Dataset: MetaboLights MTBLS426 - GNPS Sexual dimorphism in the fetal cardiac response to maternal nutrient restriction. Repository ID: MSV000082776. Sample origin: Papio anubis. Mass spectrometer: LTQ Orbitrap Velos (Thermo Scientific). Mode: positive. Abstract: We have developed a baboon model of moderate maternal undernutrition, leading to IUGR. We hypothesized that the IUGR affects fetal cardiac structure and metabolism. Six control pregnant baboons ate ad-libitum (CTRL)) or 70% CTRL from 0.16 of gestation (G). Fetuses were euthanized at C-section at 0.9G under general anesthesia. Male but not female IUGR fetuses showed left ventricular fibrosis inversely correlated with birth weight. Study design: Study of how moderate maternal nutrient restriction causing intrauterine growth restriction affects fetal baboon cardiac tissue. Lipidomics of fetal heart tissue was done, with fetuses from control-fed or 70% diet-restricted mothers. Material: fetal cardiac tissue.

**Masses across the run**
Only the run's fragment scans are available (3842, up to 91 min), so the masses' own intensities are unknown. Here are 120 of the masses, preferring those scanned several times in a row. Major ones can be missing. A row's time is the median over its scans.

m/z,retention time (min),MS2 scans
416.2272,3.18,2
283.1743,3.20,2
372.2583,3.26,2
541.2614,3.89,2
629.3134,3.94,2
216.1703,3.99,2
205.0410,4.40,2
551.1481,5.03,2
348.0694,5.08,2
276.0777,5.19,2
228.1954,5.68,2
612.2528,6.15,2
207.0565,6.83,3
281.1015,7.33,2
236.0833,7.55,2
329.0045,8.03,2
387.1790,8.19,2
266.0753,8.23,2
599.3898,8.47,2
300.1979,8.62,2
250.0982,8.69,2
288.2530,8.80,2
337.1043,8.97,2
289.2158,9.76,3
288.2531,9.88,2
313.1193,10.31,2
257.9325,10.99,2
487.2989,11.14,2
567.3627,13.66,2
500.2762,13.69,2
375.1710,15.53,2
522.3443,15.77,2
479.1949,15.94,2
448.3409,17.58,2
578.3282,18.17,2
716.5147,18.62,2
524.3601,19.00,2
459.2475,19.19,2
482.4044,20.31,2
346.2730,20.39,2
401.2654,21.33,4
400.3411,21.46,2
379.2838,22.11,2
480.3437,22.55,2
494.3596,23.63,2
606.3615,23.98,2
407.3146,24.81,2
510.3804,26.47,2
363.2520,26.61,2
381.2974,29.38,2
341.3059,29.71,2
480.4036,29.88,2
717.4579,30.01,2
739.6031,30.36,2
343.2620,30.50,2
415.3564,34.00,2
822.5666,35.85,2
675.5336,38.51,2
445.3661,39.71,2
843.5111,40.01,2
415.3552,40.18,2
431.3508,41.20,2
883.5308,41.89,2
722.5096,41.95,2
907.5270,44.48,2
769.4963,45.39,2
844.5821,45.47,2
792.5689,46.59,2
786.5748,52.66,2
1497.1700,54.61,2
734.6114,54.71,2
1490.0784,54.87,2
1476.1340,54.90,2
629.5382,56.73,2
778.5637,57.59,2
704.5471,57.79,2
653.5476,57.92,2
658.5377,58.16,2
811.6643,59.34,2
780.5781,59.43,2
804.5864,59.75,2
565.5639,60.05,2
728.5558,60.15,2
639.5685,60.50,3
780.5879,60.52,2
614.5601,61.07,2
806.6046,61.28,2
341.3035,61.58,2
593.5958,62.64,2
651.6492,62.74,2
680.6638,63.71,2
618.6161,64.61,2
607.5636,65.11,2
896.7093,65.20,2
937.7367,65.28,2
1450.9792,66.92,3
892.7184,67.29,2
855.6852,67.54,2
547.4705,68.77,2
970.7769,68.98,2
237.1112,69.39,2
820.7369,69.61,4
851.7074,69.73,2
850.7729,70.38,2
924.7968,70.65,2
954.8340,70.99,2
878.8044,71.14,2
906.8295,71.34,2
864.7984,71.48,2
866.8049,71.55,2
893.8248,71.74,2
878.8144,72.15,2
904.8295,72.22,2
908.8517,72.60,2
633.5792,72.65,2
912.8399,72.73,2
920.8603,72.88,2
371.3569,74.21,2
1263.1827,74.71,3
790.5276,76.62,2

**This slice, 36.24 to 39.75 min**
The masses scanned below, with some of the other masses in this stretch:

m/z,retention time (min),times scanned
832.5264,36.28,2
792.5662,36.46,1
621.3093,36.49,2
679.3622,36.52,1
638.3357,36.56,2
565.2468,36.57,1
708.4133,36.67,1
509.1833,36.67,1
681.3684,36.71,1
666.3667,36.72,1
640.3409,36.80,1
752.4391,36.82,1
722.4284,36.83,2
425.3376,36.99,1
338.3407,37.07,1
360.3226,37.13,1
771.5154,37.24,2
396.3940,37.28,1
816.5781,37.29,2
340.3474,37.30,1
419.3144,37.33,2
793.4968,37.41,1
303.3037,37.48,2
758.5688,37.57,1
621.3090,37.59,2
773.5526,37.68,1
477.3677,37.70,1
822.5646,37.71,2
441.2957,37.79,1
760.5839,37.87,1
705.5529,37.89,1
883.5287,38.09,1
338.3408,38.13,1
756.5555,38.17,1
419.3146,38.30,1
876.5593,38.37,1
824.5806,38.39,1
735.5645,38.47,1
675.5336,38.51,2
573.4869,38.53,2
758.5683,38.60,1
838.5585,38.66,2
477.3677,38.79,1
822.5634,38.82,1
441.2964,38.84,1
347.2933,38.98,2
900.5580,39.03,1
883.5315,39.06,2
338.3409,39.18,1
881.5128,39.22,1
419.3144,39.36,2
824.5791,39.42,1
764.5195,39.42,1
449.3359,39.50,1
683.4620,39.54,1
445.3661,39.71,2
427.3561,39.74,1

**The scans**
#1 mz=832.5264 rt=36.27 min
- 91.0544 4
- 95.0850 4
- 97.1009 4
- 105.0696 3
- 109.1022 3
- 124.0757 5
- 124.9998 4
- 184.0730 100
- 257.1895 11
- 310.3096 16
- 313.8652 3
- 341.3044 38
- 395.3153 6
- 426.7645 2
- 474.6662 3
Tentatively CCCCCCCCCCCCCCCCCC(=O)OCC(COP(=O)(O)OCCN)OC(=O)CCCC=CCC1C2CC(OO2)C1C=CC(CCCCC)OO or a related isomer (C43H78NO12P, [M+H]+). Estimated probability 0.57.
Candidates for C43H78NO12P [M+H]+, with the chance of each: 0.20 CCCCCCCCCCCCCCCCCC(=O)OCC(COP(=O)(O)OCCN)OC(=O)CCCC=CCC1C2CC(OO2)C1C=CC(CCCCC)OO; 0.06 CCC=CCC(O)C=CC1OC(O)CC(O)C1CC=CCCCC(=O)OC(COC(=O)CCCCCCCCCCCCCCCCC)COP(=O)(O)OCCN; 0.05 CCCCCCC=CCCCCCCCCCC(=O)OC(COC(=O)CCCC=CCC1C(O)CC(O)OC1C=CC(O)CCCCC)COP(=O)(O)OCCN; 0.69 none of these
Peak assignments: m/z 95.0850 C7H11+; m/z 124.0757 C7H10NO+; m/z 124.9998 C2H6O4P+; m/z 184.0730 C5H15NO4P+; m/z 257.1895 C18H25O+; m/z 310.3096 C20H40NO+; m/z 341.3044 C21H41O3+; m/z 395.3153 C24H43O4+

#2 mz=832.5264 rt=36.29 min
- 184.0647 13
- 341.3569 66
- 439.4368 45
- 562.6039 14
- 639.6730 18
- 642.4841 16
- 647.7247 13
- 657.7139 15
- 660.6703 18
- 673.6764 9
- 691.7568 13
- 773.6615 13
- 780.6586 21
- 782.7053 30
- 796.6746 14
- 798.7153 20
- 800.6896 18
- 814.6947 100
Ion formula probably C43H79NO12P+. This scan alone may not settle the call. Much of the strong signal is not assigned to this ion.

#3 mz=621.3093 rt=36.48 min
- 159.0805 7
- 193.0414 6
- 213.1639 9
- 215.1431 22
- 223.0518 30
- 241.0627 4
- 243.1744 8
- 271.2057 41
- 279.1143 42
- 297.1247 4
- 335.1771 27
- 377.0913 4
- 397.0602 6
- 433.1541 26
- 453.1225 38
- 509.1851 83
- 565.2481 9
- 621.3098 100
Likely formula C33H50O7P2 ([M+H]+, ion C33H51O7P2+). Estimated probability 0.96.
Peak assignments: m/z 159.0805 C11H11O+; m/z 213.1639 C16H21+; m/z 215.1431 C15H19O+; m/z 223.0518 C11H12O3P+; m/z 241.0627 C11H14O4P+; m/z 243.1744 C17H23O+; m/z 271.2057 C19H27O+; m/z 279.1143 C15H20O3P+; m/z 297.1247 C15H22O4P+; m/z 377.0913 C15H23O7P2+; m/z 397.0602 C17H19O7P2+; m/z 433.1541 C19H31O7P2+; m/z 453.1225 C21H27O7P2+; m/z 509.1851 C25H35O7P2+; m/z 565.2481 C29H43O7P2+ loss of C4H8; m/z 621.3098 precursor

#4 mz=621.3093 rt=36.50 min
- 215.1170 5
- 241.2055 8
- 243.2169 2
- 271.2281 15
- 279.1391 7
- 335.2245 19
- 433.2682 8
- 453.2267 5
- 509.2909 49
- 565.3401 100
The ion is C33H51O7P2+. This scan alone may not settle the call. Much of the strong signal is not assigned to this ion.

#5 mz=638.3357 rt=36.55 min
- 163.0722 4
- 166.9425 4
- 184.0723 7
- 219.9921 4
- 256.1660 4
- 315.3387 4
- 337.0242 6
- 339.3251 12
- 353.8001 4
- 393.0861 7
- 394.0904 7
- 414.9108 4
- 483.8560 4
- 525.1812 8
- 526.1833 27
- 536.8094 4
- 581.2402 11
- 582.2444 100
Ion formula probably C33H54NO7P2+. This ion alone may not settle the call. Much of the strong signal is not assigned to this ion.

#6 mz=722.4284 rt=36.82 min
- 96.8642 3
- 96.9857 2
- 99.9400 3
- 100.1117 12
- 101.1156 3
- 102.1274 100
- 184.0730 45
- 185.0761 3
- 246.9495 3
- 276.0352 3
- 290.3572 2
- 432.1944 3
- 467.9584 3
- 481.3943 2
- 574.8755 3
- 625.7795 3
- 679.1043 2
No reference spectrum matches. No confident formula. Fragments with one fitting formula: 102.1274 C6H16N+, 100.1117 C6H14N+.

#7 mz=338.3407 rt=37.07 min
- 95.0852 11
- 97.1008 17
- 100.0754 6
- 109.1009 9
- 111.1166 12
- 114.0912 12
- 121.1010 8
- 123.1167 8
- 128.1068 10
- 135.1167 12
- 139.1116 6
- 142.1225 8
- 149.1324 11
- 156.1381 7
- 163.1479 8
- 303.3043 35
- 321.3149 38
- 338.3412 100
[M+H]+ of FA 22:1 amide, C22H43NO; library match, given at the level the spectrum supports.
Peak assignments: m/z 97.1008 C7H13+; m/z 109.1009 C8H13+; m/z 111.1166 C8H15+; m/z 114.0912 C6H12NO+; m/z 121.1010 C9H13+; m/z 123.1167 C9H15+; m/z 128.1068 C7H14NO+; m/z 135.1167 C10H15+; m/z 139.1116 C9H15O+; m/z 142.1225 C8H16NO+; m/z 149.1324 C11H17+; m/z 156.1381 C9H18NO+; m/z 163.1479 C12H19+; m/z 303.3043 C22H39+ loss of H2O + NH3; m/z 321.3149 C22H41O+ loss of NH3; m/z 338.3412 precursor

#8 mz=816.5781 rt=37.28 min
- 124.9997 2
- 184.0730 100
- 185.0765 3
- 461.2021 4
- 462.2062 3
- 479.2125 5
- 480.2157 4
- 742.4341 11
Probably PC 36:3;O2, C44H82NO10P, as [M+H]+. Estimated probability 0.76.
Peak assignments: m/z 184.0730 C5H15NO4P+

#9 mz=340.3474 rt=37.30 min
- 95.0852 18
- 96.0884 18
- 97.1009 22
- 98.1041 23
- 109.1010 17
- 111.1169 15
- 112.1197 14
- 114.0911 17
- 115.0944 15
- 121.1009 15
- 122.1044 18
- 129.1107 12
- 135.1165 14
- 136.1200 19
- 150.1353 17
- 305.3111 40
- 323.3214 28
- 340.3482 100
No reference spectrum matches. No confident formula. Losses from the precursor: NH3 to 323.3214, H2O + NH3 to 305.3111. Fragments with one fitting formula: 135.1165 C10H15+, 121.1009 C9H13+, 111.1169 C8H15+, 109.1010 C8H13+, 97.1009 C7H13+, 95.0852 C7H11+.

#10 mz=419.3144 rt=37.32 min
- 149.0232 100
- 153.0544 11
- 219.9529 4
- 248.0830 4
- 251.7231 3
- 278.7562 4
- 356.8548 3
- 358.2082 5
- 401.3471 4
Likely formula C26H42O4 ([M+H]+, ion C26H43O4+). Estimated probability 0.70.
Candidates for C26H42O4 [M+H]+, with the chance of each: 0.24 Diisononyl phthalate, CC(C)CCCCCCOC(=O)c1ccccc1C(=O)OCCCCCCC(C)C; 0.05 Octyl decyl phthalate, CCCCCCCCCCOC(=O)c1ccccc1C(=O)OCCCCCCCC; 0.03 Dinonyl phthalate, CCCCCCCCCOC(=O)c1ccccc1C(=O)OCCCCCCCCC; 0.68 none of these
Peak assignments: m/z 149.0232 C8H5O3+; m/z 153.0544 C8H9O3+

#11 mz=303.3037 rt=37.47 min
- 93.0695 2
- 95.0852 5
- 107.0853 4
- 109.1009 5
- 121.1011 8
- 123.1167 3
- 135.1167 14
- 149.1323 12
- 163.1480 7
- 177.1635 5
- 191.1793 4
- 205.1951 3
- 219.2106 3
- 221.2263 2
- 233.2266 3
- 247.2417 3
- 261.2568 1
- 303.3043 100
The ion is C22H39+. Estimated probability 1.00.
Candidates for C22H38 [M+H]+, with the chance of each: 0.11 CCC=CCC=CCC=CCC=CCCCCCCCCC (in silico); 0.89 none of these
Peak assignments: m/z 93.0695 C7H9+; m/z 95.0852 C7H11+; m/z 107.0853 C8H11+; m/z 109.1009 C8H13+; m/z 121.1011 C9H13+; m/z 123.1167 C9H15+; m/z 135.1167 C10H15+; m/z 149.1323 C11H17+; m/z 163.1480 C12H19+; m/z 177.1635 C13H21+; m/z 191.1793 C14H23+; m/z 205.1951 C15H25+ loss of C7H14; m/z 219.2106 C16H27+ loss of C6H12; m/z 221.2263 C16H29+ loss of C6H10; m/z 233.2266 C17H29+ loss of C5H10; m/z 247.2417 C18H31+ loss of C4H8; m/z 261.2568 C19H33+ loss of C3H6; m/z 303.3043 precursor

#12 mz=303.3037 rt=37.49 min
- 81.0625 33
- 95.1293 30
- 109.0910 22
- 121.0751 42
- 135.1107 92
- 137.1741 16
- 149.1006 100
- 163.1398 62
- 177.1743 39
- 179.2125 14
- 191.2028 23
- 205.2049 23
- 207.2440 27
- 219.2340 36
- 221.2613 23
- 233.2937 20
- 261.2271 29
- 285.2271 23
The ion is C22H39+. This scan alone may not settle the call. Much of the strong signal is not assigned to this ion.

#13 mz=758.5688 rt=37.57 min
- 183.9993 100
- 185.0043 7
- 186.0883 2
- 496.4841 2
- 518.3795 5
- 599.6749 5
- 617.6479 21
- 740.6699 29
Ion formula probably C42H81NO8P+. Estimated probability 0.55.
Peak assignments: m/z 183.9993 C3H7NO6P+

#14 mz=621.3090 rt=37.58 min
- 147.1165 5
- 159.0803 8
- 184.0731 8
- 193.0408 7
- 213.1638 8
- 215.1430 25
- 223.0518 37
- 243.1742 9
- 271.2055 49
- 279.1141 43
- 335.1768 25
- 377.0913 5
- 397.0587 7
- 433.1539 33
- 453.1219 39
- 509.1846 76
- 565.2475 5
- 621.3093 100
Likely formula C33H50O7P2 ([M+H]+, ion C33H51O7P2+). Estimated probability 0.96.
Peak assignments: m/z 147.1165 C11H15+; m/z 159.0803 C11H11O+; m/z 213.1638 C16H21+; m/z 215.1430 C15H19O+; m/z 223.0518 C11H12O3P+; m/z 243.1742 C17H23O+; m/z 271.2055 C19H27O+; m/z 279.1141 C15H20O3P+; m/z 335.1768 C19H28O3P+; m/z 377.0913 C15H23O7P2+; m/z 397.0587 C17H19O7P2+; m/z 433.1539 C19H31O7P2+; m/z 453.1219 C21H27O7P2+; m/z 509.1846 C25H35O7P2+; m/z 565.2475 C29H43O7P2+ loss of C4H8; m/z 621.3093 precursor

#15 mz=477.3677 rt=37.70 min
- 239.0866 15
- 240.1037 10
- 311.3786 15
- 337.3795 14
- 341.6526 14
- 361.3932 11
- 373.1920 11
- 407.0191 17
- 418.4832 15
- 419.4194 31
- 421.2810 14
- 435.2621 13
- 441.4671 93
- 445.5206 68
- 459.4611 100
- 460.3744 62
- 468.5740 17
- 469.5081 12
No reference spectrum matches. No confident formula.

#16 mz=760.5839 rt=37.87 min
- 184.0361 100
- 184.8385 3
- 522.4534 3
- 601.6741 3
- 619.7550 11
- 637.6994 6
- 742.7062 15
The ion is C42H83NO8P+. Estimated probability 0.92. Class: Glycerophospholipids.
Peak assignments: m/z 184.0361 C4H11NO5P+

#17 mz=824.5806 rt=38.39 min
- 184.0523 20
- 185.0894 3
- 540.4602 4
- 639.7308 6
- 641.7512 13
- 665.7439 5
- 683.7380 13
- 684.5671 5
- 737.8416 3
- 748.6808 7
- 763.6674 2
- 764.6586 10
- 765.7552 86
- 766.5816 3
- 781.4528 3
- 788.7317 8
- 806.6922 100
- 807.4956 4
Ion formula probably C46H83NO9P+. This scan alone may not settle the call. Much of the strong signal is not assigned to this ion.

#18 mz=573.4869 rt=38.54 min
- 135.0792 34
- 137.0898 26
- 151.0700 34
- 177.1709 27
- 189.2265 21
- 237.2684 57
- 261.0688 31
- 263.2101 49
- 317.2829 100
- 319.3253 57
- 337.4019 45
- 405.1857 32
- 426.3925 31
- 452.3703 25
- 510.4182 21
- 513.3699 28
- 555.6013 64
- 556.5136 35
Ion formula probably C37H65O4+.

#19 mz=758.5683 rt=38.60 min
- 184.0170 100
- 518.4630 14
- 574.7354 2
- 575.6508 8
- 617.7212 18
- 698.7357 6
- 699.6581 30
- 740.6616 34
Ion formula probably C42H81NO8P+.

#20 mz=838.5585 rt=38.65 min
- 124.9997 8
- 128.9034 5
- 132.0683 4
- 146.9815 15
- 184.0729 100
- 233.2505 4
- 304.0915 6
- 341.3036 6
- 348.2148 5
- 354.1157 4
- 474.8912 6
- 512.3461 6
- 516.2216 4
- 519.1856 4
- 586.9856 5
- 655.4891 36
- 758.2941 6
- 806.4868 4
Ion formula probably C46H81NO10P+. Estimated probability 0.69.
Peak assignments: m/z 124.9997 C2H6O4P+; m/z 184.0729 C5H15NO4P+; m/z 341.3036 C21H41O3+; m/z 348.2148 C20H30NO4+

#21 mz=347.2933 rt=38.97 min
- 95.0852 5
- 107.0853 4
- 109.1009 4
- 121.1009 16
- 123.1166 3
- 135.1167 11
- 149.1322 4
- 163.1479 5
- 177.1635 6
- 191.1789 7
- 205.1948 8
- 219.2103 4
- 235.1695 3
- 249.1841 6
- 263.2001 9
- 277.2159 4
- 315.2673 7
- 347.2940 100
A weak lead: FA 22:4 methyl ester, C23H38O2, [M+H]+. Estimated probability 0.60.
Peak assignments: m/z 95.0852 C7H11+; m/z 107.0853 C8H11+; m/z 109.1009 C8H13+; m/z 121.1009 C9H13+; m/z 123.1166 C9H15+; m/z 135.1167 C10H15+; m/z 149.1322 C11H17+; m/z 163.1479 C12H19+; m/z 177.1635 C13H21+; m/z 191.1789 C14H23+; m/z 205.1948 C15H25+; m/z 219.2103 C16H27+; m/z 235.1695 C15H23O2+; m/z 249.1841 C16H25O2+ loss of C7H14; m/z 263.2001 C17H27O2+ loss of C6H12; m/z 277.2159 C18H29O2+ loss of C5H10; m/z 315.2673 C22H35O+ loss of CH4O; m/z 347.2940 precursor

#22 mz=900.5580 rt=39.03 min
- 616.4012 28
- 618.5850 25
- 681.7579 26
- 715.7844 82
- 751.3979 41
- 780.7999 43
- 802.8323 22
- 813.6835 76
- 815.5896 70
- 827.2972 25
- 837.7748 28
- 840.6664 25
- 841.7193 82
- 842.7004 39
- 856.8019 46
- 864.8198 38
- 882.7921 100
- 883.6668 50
Ion formula probably C47H83NO13P+. This ion alone may not settle the call. Much of the strong signal is not assigned to this ion.

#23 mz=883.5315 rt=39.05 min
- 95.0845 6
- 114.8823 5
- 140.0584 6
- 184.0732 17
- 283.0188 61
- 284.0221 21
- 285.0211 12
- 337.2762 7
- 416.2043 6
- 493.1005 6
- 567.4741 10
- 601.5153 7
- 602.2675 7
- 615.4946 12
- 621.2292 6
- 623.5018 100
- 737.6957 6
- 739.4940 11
Probably PI 38:6, C47H79O13P, as [M+H]+. This ion alone may not settle the call. Estimated probability 0.80.
Peak assignments: m/z 95.0845 C7H11+; m/z 601.5153 C39H69O4+; m/z 615.4946 C39H67O5+

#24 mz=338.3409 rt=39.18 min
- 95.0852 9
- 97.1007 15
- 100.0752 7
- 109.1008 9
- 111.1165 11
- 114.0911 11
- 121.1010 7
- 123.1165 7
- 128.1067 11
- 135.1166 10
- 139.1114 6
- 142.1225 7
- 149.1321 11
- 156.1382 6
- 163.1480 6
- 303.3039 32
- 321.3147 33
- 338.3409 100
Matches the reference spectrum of FA 22:1 amide: C22H43NO, ion [M+H]+.
Peak assignments: m/z 97.1007 C7H13+; m/z 109.1008 C8H13+; m/z 111.1165 C8H15+; m/z 114.0911 C6H12NO+; m/z 121.1010 C9H13+; m/z 123.1165 C9H15+; m/z 128.1067 C7H14NO+; m/z 135.1166 C10H15+; m/z 139.1114 C9H15O+; m/z 142.1225 C8H16NO+; m/z 149.1321 C11H17+; m/z 156.1382 C9H18NO+; m/z 163.1480 C12H19+; m/z 303.3039 C22H39+ loss of H2O + NH3; m/z 321.3147 C22H41O+ loss of NH3; m/z 338.3409 precursor

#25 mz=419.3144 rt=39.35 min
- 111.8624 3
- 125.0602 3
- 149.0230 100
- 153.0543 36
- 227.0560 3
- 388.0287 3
Likely formula C26H42O4 ([M+H]+, ion C26H43O4+). Estimated probability 0.78. Class: Benzene and substituted derivatives.
Candidates for C26H42O4 [M+H]+, with the chance of each: 0.18 Diisononyl phthalate, CC(C)CCCCCCOC(=O)c1ccccc1C(=O)OCCCCCCC(C)C; 0.05 Octyl decyl phthalate, CCCCCCCCCCOC(=O)c1ccccc1C(=O)OCCCCCCCC; 0.05 2-O-(5-methylhexyl) 1-O-undecyl benzene-1,2-dicarboxylate, CCCCCCCCCCCOC(=O)c1ccccc1C(=O)OCCCCC(C)C; 0.04 1-O-dodecyl 2-O-(4-methylpentyl) benzene-1,2-dicarboxylate, CCCCCCCCCCCCOC(=O)c1ccccc1C(=O)OCCCC(C)C; 0.04 2-O-butan-2-yl 1-O-tetradecyl benzene-1,2-dicarboxylate, CCCCCCCCCCCCCCOC(=O)c1ccccc1C(=O)OC(C)CC; 0.64 none of these
Peak assignments: m/z 149.0230 C8H5O3+; m/z 153.0543 C8H9O3+

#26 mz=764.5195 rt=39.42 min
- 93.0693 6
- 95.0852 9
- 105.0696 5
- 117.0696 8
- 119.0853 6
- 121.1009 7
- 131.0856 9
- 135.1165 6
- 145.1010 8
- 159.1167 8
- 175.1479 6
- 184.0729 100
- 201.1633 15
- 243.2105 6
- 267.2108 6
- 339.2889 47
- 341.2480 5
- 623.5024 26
The ion is C43H75NO8P+. Estimated probability 1.00.
Peak assignments: m/z 93.0693 C7H9+; m/z 95.0852 C7H11+; m/z 105.0696 C8H9+; m/z 117.0696 C9H9+; m/z 119.0853 C9H11+; m/z 121.1009 C9H13+; m/z 131.0856 C10H11+; m/z 135.1165 C10H15+; m/z 145.1010 C11H13+; m/z 159.1167 C12H15+; m/z 175.1479 C13H19+; m/z 184.0729 C5H15NO4P+; m/z 201.1633 C15H21+; m/z 243.2105 C18H27+; m/z 267.2108 C20H27+; m/z 339.2889 C21H39O3+; m/z 341.2480 C23H33O2+; m/z 623.5024 C41H67O4+

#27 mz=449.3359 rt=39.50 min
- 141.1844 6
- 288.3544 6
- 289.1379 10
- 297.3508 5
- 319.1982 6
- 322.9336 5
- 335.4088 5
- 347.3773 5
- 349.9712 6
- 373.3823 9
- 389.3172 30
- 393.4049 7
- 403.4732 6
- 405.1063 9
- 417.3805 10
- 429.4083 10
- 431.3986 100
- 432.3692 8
Ion formula probably C26H45N2O4+. Much of the strong signal is not assigned to this ion.

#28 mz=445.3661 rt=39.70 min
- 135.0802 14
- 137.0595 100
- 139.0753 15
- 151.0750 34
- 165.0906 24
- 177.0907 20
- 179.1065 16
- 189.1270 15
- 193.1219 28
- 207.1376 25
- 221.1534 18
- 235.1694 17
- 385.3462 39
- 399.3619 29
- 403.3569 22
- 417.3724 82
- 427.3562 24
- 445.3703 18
The ion is C29H49O3+. Estimated probability 1.00.
Peak assignments: m/z 135.0802 C9H11O+; m/z 137.0595 C8H9O2+; m/z 139.0753 C8H11O2+; m/z 151.0750 C9H11O2+; m/z 165.0906 C10H13O2+; m/z 177.0907 C11H13O2+; m/z 179.1065 C11H15O2+; m/z 189.1270 C13H17O+; m/z 193.1219 C12H17O2+; m/z 207.1376 C13H19O2+; m/z 221.1534 C14H21O2+; m/z 235.1694 C15H23O2+; m/z 385.3462 C27H45O+ loss of C2H4O2; m/z 399.3619 C28H47O+ loss of CH2O2; m/z 403.3569 C27H47O2+ loss of C2H2O; m/z 417.3724 C28H49O2+ loss of CO; m/z 427.3562 C29H47O2+ loss of H2O; m/z 445.3703 precursor

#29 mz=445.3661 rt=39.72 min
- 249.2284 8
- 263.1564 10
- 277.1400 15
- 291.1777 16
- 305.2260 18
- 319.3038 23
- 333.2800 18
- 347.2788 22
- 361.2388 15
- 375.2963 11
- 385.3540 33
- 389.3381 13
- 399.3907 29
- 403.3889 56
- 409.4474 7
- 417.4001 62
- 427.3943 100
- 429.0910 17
The ion is C29H49O3+. This scan alone may not settle the call. Much of the strong signal is not assigned to this ion.

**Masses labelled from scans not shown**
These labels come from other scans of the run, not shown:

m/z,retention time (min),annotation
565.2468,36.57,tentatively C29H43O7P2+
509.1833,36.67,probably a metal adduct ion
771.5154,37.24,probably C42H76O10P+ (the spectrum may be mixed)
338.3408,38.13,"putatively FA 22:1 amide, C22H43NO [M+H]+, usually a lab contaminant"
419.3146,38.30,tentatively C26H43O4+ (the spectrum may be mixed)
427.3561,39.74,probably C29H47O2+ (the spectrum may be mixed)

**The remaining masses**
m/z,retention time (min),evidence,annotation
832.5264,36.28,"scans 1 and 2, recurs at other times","tentatively CCCCCCCCCCCCCCCCCC(=O)OCC(COP(=O)(O)OCCN)OC(=O)CCCC=CCC1C2CC(OO2)C1C=CC(CCCCC)OO or an isomer, C43H78NO12P [M+H]+ (perhaps background, or a peak's tail)"
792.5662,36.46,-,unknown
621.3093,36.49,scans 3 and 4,probably C33H50O7P2 [M+H]+
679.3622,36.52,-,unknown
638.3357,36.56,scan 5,tentatively C33H54NO7P2+ (the spectrum may be mixed)
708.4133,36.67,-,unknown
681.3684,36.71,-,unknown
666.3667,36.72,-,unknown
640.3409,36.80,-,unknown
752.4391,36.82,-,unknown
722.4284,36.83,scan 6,unknown
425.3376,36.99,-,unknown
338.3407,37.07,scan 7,"putatively FA 22:1 amide, C22H43NO [M+H]+, usually a lab contaminant"
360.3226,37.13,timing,"probably [M+Na]+ of the molecule that gives 338.3407 (putatively FA 22:1 amide), usually a lab contaminant"
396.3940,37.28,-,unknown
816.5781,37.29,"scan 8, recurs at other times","likely PC 36:3;O2, C44H82NO10P [M+H]+ (perhaps background, or a peak's tail)"
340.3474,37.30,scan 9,unknown
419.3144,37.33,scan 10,probably C26H42O4 [M+H]+
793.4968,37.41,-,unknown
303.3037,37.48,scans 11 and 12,C22H39+
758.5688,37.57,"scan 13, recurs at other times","tentatively C42H81NO8P+ (perhaps background, or a peak's tail)"
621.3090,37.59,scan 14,probably C33H50O7P2 [M+H]+
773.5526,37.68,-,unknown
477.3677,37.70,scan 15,unknown
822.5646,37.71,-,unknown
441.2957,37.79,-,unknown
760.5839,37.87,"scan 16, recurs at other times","C42H83NO8P+ (perhaps background, or a peak's tail)"
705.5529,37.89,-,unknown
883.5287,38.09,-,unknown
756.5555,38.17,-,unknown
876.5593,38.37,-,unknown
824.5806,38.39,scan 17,tentatively C46H83NO9P+ (the spectrum may be mixed)
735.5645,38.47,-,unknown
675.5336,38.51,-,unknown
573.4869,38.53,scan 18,tentatively C37H65O4+
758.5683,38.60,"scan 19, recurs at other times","tentatively C42H81NO8P+ (perhaps background, or a peak's tail)"
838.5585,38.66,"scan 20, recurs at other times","tentatively C46H81NO10P+ (perhaps background, or a peak's tail)"
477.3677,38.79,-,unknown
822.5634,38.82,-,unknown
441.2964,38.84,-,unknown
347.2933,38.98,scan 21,"tentatively FA 22:4 methyl ester, C23H38O2 [M+H]+"
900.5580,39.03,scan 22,tentatively C47H83NO13P+ (the spectrum may be mixed)
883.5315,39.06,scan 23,"likely PI 38:6, C47H79O13P [M+H]+"
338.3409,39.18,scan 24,"putatively FA 22:1 amide, C22H43NO [M+H]+, usually a lab contaminant"
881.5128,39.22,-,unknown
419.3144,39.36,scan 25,probably C26H42O4 [M+H]+
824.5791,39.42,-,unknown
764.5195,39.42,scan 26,C43H75NO8P+
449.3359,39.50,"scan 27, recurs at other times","tentatively C26H45N2O4+ (the spectrum may be mixed) (perhaps background, or a peak's tail)"
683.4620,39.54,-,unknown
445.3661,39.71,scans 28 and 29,C29H49O3+

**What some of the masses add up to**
- At 37.07 min, 2 masses probably come from one molecule, putatively FA 22:1 amide (C22H43NO), usually a lab contaminant: 338.3407 [M+H]+ and 360.3226 [M+Na]+.